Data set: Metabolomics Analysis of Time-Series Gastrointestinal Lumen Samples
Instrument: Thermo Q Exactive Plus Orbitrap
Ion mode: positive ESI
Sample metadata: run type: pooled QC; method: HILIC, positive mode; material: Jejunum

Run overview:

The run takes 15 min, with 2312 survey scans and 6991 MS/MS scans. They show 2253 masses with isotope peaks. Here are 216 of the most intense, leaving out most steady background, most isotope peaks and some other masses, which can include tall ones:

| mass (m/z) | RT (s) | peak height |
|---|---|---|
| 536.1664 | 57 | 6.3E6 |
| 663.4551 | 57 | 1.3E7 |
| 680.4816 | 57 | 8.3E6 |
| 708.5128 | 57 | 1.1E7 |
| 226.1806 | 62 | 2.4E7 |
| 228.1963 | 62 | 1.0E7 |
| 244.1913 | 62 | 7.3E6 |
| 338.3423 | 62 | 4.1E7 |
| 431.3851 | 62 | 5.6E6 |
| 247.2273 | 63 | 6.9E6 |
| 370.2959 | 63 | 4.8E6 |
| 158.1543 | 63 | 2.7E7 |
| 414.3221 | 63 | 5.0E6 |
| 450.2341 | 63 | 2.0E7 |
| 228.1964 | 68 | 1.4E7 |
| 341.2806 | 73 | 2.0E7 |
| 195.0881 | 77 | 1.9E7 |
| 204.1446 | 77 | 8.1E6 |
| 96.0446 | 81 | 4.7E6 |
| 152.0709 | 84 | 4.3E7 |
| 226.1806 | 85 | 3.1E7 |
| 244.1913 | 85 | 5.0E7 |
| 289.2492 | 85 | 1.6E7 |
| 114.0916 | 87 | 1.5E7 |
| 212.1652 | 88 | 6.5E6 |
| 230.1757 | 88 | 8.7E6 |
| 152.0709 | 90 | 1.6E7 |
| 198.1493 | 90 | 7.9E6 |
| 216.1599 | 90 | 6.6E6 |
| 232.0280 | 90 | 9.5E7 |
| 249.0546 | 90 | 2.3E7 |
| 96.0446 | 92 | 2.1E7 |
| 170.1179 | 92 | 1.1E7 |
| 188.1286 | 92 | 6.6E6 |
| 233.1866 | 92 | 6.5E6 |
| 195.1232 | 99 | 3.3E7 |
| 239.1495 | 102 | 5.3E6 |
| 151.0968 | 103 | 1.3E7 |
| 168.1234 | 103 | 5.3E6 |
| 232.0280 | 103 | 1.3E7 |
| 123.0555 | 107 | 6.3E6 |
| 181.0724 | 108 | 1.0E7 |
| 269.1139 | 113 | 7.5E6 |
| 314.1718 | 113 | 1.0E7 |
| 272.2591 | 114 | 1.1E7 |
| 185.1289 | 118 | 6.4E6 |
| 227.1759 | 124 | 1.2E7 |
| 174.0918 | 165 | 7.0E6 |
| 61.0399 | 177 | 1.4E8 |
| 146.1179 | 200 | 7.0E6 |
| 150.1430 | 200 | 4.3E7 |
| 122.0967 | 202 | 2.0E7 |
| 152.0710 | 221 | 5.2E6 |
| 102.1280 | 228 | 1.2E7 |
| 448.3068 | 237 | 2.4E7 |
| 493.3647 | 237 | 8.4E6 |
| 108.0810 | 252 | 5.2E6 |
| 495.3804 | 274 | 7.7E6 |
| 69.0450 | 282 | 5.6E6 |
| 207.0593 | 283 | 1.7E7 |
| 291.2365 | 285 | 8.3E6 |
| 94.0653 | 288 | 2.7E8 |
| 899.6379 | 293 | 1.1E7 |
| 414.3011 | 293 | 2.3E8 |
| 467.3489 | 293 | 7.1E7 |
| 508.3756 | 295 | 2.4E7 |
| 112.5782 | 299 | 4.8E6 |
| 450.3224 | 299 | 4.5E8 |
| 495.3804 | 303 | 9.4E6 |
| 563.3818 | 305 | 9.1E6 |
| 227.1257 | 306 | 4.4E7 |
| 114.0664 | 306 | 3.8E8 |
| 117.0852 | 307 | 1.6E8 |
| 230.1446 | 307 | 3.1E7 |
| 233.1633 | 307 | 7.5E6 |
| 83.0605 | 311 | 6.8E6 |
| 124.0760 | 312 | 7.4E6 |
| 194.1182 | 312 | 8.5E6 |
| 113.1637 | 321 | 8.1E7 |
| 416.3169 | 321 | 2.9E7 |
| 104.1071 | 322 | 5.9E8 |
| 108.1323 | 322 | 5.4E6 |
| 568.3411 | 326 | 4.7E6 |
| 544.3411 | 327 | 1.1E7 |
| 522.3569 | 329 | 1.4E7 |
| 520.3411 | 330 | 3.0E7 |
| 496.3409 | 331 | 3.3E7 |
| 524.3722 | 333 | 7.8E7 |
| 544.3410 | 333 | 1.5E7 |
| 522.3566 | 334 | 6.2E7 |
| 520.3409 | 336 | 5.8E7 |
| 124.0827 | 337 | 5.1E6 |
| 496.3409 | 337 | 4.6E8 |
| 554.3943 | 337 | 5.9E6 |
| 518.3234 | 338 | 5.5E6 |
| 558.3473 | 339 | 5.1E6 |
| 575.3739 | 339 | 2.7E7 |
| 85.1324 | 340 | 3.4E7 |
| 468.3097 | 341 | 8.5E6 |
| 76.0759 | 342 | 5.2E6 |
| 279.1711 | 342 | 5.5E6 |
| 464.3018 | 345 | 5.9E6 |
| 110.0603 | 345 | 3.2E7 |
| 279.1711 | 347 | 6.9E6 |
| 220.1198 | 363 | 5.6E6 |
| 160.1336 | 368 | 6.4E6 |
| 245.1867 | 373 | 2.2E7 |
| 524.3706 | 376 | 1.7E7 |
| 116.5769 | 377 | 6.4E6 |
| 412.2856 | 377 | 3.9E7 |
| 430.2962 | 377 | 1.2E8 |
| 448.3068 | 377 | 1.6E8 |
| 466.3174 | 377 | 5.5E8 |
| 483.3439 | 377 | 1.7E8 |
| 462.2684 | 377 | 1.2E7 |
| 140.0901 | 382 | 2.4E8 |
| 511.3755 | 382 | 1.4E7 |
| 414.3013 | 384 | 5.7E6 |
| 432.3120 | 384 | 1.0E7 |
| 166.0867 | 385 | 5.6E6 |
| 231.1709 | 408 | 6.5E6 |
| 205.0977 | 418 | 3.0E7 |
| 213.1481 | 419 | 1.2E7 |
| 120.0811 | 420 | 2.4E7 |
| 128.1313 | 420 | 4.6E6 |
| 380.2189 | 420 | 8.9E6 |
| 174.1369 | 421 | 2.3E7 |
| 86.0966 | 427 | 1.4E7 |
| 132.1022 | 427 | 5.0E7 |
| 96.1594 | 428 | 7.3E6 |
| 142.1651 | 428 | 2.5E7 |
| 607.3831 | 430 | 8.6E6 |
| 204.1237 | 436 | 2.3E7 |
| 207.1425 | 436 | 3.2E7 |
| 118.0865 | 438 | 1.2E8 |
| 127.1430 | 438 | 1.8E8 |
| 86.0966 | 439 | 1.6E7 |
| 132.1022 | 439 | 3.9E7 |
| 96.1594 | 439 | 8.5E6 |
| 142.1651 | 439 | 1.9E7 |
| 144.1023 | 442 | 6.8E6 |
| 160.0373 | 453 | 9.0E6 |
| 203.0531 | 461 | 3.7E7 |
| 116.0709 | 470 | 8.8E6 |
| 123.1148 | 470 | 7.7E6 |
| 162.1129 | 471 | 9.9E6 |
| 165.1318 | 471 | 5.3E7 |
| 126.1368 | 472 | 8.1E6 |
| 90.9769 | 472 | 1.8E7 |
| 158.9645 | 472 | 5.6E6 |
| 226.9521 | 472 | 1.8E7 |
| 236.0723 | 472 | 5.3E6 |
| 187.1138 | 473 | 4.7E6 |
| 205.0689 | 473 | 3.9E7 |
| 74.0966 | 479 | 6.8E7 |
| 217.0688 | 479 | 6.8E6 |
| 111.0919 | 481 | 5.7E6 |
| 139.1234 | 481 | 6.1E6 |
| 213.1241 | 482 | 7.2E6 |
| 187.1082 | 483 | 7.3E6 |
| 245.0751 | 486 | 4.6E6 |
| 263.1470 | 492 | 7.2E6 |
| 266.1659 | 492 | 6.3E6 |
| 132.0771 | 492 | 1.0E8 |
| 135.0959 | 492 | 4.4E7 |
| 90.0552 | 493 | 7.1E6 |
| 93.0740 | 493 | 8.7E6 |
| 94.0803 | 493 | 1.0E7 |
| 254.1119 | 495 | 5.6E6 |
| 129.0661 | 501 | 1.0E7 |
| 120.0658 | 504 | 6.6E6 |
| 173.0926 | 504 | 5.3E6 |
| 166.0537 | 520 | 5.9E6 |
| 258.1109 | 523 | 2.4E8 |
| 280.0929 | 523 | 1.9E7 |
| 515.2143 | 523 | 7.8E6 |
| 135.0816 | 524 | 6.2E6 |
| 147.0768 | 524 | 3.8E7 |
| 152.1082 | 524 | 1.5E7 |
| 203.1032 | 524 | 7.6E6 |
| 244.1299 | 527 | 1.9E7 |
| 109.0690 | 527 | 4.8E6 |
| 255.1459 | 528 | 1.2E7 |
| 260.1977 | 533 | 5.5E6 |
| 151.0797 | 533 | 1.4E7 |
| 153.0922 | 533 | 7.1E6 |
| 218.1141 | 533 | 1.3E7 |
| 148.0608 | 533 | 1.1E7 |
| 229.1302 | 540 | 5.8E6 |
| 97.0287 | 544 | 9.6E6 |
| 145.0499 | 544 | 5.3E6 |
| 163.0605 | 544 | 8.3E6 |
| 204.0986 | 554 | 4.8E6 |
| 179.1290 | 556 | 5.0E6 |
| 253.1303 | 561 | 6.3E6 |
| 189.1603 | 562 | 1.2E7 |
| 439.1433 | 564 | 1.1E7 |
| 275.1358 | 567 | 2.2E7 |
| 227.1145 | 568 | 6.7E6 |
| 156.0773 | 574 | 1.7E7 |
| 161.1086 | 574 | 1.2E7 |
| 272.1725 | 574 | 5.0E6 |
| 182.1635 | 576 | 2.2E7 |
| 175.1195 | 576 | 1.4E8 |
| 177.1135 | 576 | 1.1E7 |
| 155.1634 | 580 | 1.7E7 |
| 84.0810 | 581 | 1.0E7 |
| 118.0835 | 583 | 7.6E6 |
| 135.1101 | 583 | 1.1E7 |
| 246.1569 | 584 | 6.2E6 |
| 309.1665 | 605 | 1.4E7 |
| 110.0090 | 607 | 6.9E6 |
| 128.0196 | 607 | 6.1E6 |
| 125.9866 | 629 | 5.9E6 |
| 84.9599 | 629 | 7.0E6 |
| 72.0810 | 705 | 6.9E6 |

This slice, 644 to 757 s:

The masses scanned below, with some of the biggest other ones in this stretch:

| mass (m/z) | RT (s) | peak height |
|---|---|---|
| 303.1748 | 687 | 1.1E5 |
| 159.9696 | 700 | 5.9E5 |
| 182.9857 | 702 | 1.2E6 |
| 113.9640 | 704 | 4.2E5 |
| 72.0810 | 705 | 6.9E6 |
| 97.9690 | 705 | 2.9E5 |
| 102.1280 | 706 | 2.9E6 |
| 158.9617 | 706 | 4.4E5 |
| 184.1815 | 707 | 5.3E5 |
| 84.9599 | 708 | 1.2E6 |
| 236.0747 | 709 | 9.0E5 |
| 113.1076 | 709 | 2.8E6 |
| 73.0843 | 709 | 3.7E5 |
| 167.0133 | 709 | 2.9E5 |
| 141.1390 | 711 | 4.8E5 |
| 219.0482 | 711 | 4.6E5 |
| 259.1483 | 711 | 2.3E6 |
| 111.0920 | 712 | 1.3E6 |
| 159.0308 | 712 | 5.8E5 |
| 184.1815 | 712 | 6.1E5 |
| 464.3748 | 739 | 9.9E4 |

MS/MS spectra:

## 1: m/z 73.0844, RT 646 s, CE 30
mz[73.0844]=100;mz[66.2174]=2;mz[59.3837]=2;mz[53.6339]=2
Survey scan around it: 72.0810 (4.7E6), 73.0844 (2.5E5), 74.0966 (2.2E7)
Ion formula C4H10N+; adduct and structure open. What was isolated is the M+1 isotope of that ion.

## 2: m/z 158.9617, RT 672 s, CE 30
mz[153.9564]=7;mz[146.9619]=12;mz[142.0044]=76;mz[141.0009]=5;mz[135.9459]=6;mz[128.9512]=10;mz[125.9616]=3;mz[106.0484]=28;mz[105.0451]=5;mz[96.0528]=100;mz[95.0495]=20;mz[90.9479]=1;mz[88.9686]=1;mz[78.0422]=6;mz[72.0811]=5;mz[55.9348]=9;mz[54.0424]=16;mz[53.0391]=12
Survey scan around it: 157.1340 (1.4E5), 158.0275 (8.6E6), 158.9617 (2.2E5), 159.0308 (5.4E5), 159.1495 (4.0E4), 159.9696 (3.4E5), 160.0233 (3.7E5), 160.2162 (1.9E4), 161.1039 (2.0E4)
Unknown. The spectrum may be mixed.

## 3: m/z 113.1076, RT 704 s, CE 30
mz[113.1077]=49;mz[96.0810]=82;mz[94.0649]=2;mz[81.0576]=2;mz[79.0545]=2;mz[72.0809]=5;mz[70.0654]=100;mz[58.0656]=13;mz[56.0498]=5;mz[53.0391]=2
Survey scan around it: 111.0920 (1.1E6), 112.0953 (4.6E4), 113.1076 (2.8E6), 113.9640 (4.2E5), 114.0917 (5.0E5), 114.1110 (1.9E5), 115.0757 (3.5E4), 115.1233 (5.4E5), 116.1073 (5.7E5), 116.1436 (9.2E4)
Assigned product ions: 96.0810 C6H10N+, 72.0809 C4H10N+, 70.0654 C4H8N+, 58.0656 C3H8N+. Ion formula C6H13N2+; adduct and structure open.

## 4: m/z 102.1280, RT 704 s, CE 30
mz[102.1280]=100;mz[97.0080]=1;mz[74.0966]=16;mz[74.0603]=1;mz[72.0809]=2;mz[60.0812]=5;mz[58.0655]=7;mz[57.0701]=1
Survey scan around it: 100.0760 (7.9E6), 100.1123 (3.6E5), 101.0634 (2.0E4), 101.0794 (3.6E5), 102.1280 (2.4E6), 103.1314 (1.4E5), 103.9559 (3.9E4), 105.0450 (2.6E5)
Fragment formulas: 74.0966 C4H12N+, 72.0809 C4H10N+, 60.0812 C3H10N+, 58.0655 C3H8N+. Ion formula C6H16N+; adduct and structure open. Likely class: Organonitrogen compounds.

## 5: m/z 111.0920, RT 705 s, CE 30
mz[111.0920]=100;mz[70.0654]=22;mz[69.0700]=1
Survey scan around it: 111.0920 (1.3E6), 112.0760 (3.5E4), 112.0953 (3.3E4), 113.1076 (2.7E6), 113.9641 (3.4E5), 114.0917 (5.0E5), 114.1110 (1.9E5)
Ion formula C6H11N2+; adduct and structure open.

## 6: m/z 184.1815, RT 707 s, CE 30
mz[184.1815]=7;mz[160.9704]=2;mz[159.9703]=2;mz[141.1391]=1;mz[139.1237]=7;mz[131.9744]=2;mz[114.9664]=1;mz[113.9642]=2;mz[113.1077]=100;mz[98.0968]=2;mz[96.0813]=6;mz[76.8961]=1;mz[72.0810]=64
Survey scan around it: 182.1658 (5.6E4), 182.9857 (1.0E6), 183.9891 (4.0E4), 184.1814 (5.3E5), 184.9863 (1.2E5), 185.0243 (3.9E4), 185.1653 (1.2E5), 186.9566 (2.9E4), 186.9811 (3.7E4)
Fragments: 139.1237 C8H15N2+, 113.1077 C6H13N2+, 96.0813 C6H10N+, 72.0810 C4H10N+. Ion formula C10H22N3+; adduct and structure open.

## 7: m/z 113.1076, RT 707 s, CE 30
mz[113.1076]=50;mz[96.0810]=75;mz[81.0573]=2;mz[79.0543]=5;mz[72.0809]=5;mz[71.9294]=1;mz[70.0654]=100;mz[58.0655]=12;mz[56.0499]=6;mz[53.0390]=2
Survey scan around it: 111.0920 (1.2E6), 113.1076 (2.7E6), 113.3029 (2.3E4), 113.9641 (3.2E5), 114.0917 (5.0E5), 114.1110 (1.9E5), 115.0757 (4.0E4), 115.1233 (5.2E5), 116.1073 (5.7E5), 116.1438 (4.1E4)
Peaks explained: 96.0810 C6H10N+, 70.0654 C4H8N+, 58.0655 C3H8N+, 56.0499 C3H6N+. Ion formula C6H13N2+; adduct and structure open.

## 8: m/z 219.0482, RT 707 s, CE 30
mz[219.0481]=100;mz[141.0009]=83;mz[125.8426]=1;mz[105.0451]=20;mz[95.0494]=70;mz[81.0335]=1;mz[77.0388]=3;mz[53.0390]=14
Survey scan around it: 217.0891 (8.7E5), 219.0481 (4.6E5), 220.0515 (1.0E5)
Assigned product ions: 141.0009 C6H5O2S+, 95.0494 C6H7O+. Ion formula C12H11O2S+; adduct and structure open. Likely class: Benzene and substituted derivatives.

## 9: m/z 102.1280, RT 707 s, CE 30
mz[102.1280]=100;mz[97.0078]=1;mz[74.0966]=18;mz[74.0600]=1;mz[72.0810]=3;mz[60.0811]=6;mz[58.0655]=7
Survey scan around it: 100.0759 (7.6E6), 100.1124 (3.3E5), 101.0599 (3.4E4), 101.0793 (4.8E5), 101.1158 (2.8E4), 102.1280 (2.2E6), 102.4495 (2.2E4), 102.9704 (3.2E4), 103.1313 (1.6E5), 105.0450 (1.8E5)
Assigned ions: 74.0966 C4H12N+, 60.0811 C3H10N+, 58.0655 C3H8N+. Ion formula C6H16N+; adduct and structure open. Likely class: Organonitrogen compounds.

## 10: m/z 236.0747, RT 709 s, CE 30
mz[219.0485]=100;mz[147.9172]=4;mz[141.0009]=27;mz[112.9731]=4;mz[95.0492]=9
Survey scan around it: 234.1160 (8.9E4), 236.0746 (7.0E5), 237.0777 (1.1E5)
Assigned product ions: 219.0485 C12H11O2S+, 141.0009 C6H5O2S+, 95.0492 C6H7O+. [M+NH4]+ of C12H10O2S: Diphenylsulfone, O=S(=O)(c1ccccc1)c1ccccc1. Likely class: Benzene and substituted derivatives.
Structure candidates for C12H10O2S [M+NH4]+, most likely first: Diphenylsulfone, O=S(=O)(c1ccccc1)c1ccccc1 0.95; something else 0.05

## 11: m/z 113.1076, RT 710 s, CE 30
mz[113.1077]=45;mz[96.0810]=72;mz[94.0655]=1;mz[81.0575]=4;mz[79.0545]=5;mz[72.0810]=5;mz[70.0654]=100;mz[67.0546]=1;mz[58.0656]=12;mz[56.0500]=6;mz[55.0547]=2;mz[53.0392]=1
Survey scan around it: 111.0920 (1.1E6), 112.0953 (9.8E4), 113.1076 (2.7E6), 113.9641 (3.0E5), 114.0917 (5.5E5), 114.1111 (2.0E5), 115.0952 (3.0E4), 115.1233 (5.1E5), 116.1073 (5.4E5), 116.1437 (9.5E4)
Assigned product ions: 96.0810 C6H10N+, 70.0654 C4H8N+, 58.0656 C3H8N+, 56.0500 C3H6N+. Ion formula C6H13N2+; adduct and structure open.

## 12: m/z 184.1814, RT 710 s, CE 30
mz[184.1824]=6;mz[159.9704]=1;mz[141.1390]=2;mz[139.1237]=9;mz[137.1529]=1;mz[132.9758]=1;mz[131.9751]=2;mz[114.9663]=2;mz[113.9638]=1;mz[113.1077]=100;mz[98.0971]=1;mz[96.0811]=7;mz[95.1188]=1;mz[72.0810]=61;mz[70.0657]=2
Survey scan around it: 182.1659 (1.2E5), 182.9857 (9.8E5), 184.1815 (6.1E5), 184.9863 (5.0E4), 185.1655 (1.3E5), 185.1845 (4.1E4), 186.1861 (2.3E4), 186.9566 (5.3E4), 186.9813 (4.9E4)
Assigned product ions: 113.1077 C6H13N2+, 72.0810 C4H10N+. Ion formula C10H22N3+; adduct and structure open.

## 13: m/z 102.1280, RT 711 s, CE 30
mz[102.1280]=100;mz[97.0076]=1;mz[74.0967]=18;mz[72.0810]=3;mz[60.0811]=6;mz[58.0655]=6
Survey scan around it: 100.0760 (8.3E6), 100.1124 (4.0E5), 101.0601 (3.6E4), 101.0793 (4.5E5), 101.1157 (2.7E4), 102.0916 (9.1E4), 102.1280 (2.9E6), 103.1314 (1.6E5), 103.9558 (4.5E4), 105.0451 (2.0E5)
Peaks explained: 74.0967 C4H12N+, 60.0811 C3H10N+, 58.0655 C3H8N+. Ion formula C6H16N+; adduct and structure open.

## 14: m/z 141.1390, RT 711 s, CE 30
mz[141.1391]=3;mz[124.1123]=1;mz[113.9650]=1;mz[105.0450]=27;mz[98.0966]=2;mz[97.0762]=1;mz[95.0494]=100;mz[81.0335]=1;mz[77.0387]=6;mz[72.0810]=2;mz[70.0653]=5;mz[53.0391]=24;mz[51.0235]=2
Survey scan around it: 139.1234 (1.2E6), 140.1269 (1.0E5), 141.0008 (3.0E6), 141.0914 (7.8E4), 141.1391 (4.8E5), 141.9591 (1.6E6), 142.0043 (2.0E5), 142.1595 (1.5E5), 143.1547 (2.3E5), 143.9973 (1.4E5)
Assigned ions: 77.0387 C6H5+, 70.0653 C4H8N+, 53.0391 C4H5+. Likely formula C8H16N2 ([M+H]+, ion C8H17N2+). Some main peaks are unassigned, so the spectrum may be mixed. The spectrum may be mixed.

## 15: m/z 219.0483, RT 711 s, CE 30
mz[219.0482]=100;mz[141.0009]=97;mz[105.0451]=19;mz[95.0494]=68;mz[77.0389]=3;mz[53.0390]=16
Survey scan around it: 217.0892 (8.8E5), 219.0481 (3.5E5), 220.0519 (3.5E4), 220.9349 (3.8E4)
Ion formula C12H11O2S+; adduct and structure open. Likely class: Benzene and substituted derivatives.

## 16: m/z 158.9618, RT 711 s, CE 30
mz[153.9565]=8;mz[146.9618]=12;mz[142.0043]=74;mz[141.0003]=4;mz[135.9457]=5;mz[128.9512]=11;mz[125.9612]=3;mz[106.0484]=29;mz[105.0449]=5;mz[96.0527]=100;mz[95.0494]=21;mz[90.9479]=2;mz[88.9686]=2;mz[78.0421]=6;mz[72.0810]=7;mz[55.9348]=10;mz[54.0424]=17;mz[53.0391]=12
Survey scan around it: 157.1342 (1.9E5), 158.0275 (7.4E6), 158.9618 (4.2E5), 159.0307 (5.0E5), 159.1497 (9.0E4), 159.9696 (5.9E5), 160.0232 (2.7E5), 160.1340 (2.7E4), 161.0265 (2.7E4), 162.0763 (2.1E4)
No annotation. The spectrum may be mixed.

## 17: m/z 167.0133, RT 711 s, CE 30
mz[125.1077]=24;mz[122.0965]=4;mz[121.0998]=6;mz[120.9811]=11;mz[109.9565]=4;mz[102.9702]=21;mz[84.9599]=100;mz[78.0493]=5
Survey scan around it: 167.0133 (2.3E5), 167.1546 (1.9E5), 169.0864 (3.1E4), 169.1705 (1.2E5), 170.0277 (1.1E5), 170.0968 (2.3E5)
Likely inorganic or metal-containing ion.

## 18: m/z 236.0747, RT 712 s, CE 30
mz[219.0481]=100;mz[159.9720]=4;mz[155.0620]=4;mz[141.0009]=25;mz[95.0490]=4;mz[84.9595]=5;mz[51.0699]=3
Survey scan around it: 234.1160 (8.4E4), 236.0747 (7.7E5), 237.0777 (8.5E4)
Peaks explained: 219.0481 C12H11O2S+, 141.0009 C6H5O2S+, 95.0490 C6H7O+. [M+NH4]+ of C12H10O2S: Diphenylsulfone, O=S(=O)(c1ccccc1)c1ccccc1. Likely class: Benzene and substituted derivatives.
Structure candidates for C12H10O2S [M+NH4]+, most likely first: Diphenylsulfone, O=S(=O)(c1ccccc1)c1ccccc1 0.95; something else 0.05

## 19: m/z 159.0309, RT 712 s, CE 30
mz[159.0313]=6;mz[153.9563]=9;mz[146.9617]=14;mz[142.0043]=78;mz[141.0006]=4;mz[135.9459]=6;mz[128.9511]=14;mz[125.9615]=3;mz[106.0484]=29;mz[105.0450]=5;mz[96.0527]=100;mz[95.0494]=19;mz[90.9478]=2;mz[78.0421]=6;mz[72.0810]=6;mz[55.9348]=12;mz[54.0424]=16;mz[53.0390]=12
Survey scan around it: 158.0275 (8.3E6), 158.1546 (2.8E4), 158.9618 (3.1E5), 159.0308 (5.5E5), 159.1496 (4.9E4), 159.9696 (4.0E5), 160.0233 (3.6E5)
Precursor loses NH3 to 142.0043. Fragments with one fitting formula: 95.0494 C6H7O+, 53.0390 C4H5+.

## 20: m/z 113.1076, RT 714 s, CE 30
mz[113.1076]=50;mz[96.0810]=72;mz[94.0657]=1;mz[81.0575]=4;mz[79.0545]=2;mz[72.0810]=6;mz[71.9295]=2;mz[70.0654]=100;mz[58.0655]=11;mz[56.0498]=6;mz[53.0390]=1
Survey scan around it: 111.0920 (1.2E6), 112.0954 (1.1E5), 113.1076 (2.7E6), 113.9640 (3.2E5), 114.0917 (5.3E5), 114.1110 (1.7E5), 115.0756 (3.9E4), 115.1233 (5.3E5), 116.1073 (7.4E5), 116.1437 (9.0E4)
Peaks explained: 96.0810 C6H10N+, 72.0810 C4H10N+, 70.0654 C4H8N+, 58.0655 C3H8N+. Ion formula C6H13N2+; adduct and structure open.

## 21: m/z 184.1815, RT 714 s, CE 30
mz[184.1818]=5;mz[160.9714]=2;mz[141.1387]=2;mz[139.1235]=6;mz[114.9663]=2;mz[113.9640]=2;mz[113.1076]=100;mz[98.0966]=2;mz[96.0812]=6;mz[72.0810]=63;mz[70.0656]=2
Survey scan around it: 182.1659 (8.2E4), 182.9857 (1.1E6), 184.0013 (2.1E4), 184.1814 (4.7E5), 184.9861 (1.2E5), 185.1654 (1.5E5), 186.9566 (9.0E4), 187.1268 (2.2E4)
Fragment formulas: 139.1235 C8H15N2+, 113.1076 C6H13N2+, 96.0812 C6H10N+, 72.0810 C4H10N+. Ion formula C10H22N3+; adduct and structure open.

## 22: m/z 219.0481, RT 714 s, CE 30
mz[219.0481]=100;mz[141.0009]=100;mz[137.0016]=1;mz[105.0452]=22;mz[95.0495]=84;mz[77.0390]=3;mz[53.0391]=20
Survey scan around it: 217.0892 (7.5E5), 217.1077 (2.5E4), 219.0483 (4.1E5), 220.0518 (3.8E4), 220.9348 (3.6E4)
Assigned product ions: 141.0009 C6H5O2S+, 95.0495 C6H7O+, 53.0391 C4H5+. Ion formula C12H11O2S+; adduct and structure open. Likely class: Benzene and substituted derivatives.

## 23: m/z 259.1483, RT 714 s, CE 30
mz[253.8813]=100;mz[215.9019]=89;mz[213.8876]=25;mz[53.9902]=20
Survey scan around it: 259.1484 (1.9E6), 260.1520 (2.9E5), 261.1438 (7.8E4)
Likely inorganic or metal-containing ion. This scan alone may not settle the call.

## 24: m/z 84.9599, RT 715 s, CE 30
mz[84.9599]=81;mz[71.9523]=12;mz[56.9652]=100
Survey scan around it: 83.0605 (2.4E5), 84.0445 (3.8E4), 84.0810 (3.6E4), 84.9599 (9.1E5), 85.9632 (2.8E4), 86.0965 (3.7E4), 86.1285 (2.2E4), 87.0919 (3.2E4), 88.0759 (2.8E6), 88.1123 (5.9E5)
Likely inorganic or metal-containing ion. This scan alone may not settle the call.

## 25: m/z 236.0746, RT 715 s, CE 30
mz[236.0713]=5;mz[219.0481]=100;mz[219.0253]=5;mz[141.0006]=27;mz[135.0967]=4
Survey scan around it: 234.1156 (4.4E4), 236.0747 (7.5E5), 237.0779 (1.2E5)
Fragments: 219.0481 C12H11O2S+, 141.0006 C6H5O2S+. Ion formula C12H14NO2S+; adduct and structure open.

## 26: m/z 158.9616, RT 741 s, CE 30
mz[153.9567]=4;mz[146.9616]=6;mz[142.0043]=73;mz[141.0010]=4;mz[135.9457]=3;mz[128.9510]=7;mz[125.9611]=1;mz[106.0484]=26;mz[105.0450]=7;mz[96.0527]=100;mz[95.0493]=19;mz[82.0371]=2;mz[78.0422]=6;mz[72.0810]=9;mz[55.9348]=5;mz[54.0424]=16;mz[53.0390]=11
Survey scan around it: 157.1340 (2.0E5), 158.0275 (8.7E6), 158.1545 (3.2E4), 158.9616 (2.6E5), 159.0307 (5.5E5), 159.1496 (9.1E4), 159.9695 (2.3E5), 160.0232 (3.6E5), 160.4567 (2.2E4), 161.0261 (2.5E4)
Not annotated. The spectrum may be mixed.

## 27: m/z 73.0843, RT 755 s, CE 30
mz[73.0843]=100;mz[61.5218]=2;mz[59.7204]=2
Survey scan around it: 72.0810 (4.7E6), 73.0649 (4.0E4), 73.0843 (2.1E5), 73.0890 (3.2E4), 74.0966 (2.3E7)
Ion formula C4H10N+; adduct and structure open. What was isolated is the M+1 isotope of that ion.

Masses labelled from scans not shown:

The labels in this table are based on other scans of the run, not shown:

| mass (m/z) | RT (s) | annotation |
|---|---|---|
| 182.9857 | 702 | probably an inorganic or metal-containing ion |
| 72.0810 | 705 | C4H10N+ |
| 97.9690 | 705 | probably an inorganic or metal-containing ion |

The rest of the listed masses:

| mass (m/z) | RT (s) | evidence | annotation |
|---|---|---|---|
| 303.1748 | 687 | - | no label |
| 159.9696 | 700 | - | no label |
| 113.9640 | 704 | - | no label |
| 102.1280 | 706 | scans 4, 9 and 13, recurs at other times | C6H16N+ (perhaps background, or a peak's tail) |
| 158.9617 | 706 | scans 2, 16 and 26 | no label |
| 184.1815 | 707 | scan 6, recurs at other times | C10H22N3+ (perhaps background, or a peak's tail) |
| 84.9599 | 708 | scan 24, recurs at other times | probably an inorganic or metal-containing ion (perhaps background, or a peak's tail) |
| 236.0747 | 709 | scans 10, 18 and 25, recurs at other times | Diphenylsulfone, C12H10O2S [M+NH4]+, usually a lab contaminant (perhaps background, or a peak's tail) |
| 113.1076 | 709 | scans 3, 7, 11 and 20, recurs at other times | C6H13N2+ (perhaps background, or a peak's tail) |
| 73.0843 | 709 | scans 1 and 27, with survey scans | probably an isotope peak of 72.0810 |
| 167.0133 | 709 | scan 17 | probably an inorganic or metal-containing ion |
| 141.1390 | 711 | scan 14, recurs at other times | probably C8H16N2 [M+H]+ (the spectrum may be mixed) (perhaps background, or a peak's tail) |
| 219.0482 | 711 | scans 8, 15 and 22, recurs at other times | C12H11O2S+ (perhaps background, or a peak's tail) |
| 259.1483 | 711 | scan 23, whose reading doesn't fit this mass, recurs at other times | no label (perhaps background, or a peak's tail) |
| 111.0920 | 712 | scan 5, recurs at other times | C6H11N2+ (perhaps background, or a peak's tail) |
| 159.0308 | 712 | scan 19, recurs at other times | no label (perhaps background, or a peak's tail) |
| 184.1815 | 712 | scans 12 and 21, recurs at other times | C10H22N3+ (perhaps background, or a peak's tail) |
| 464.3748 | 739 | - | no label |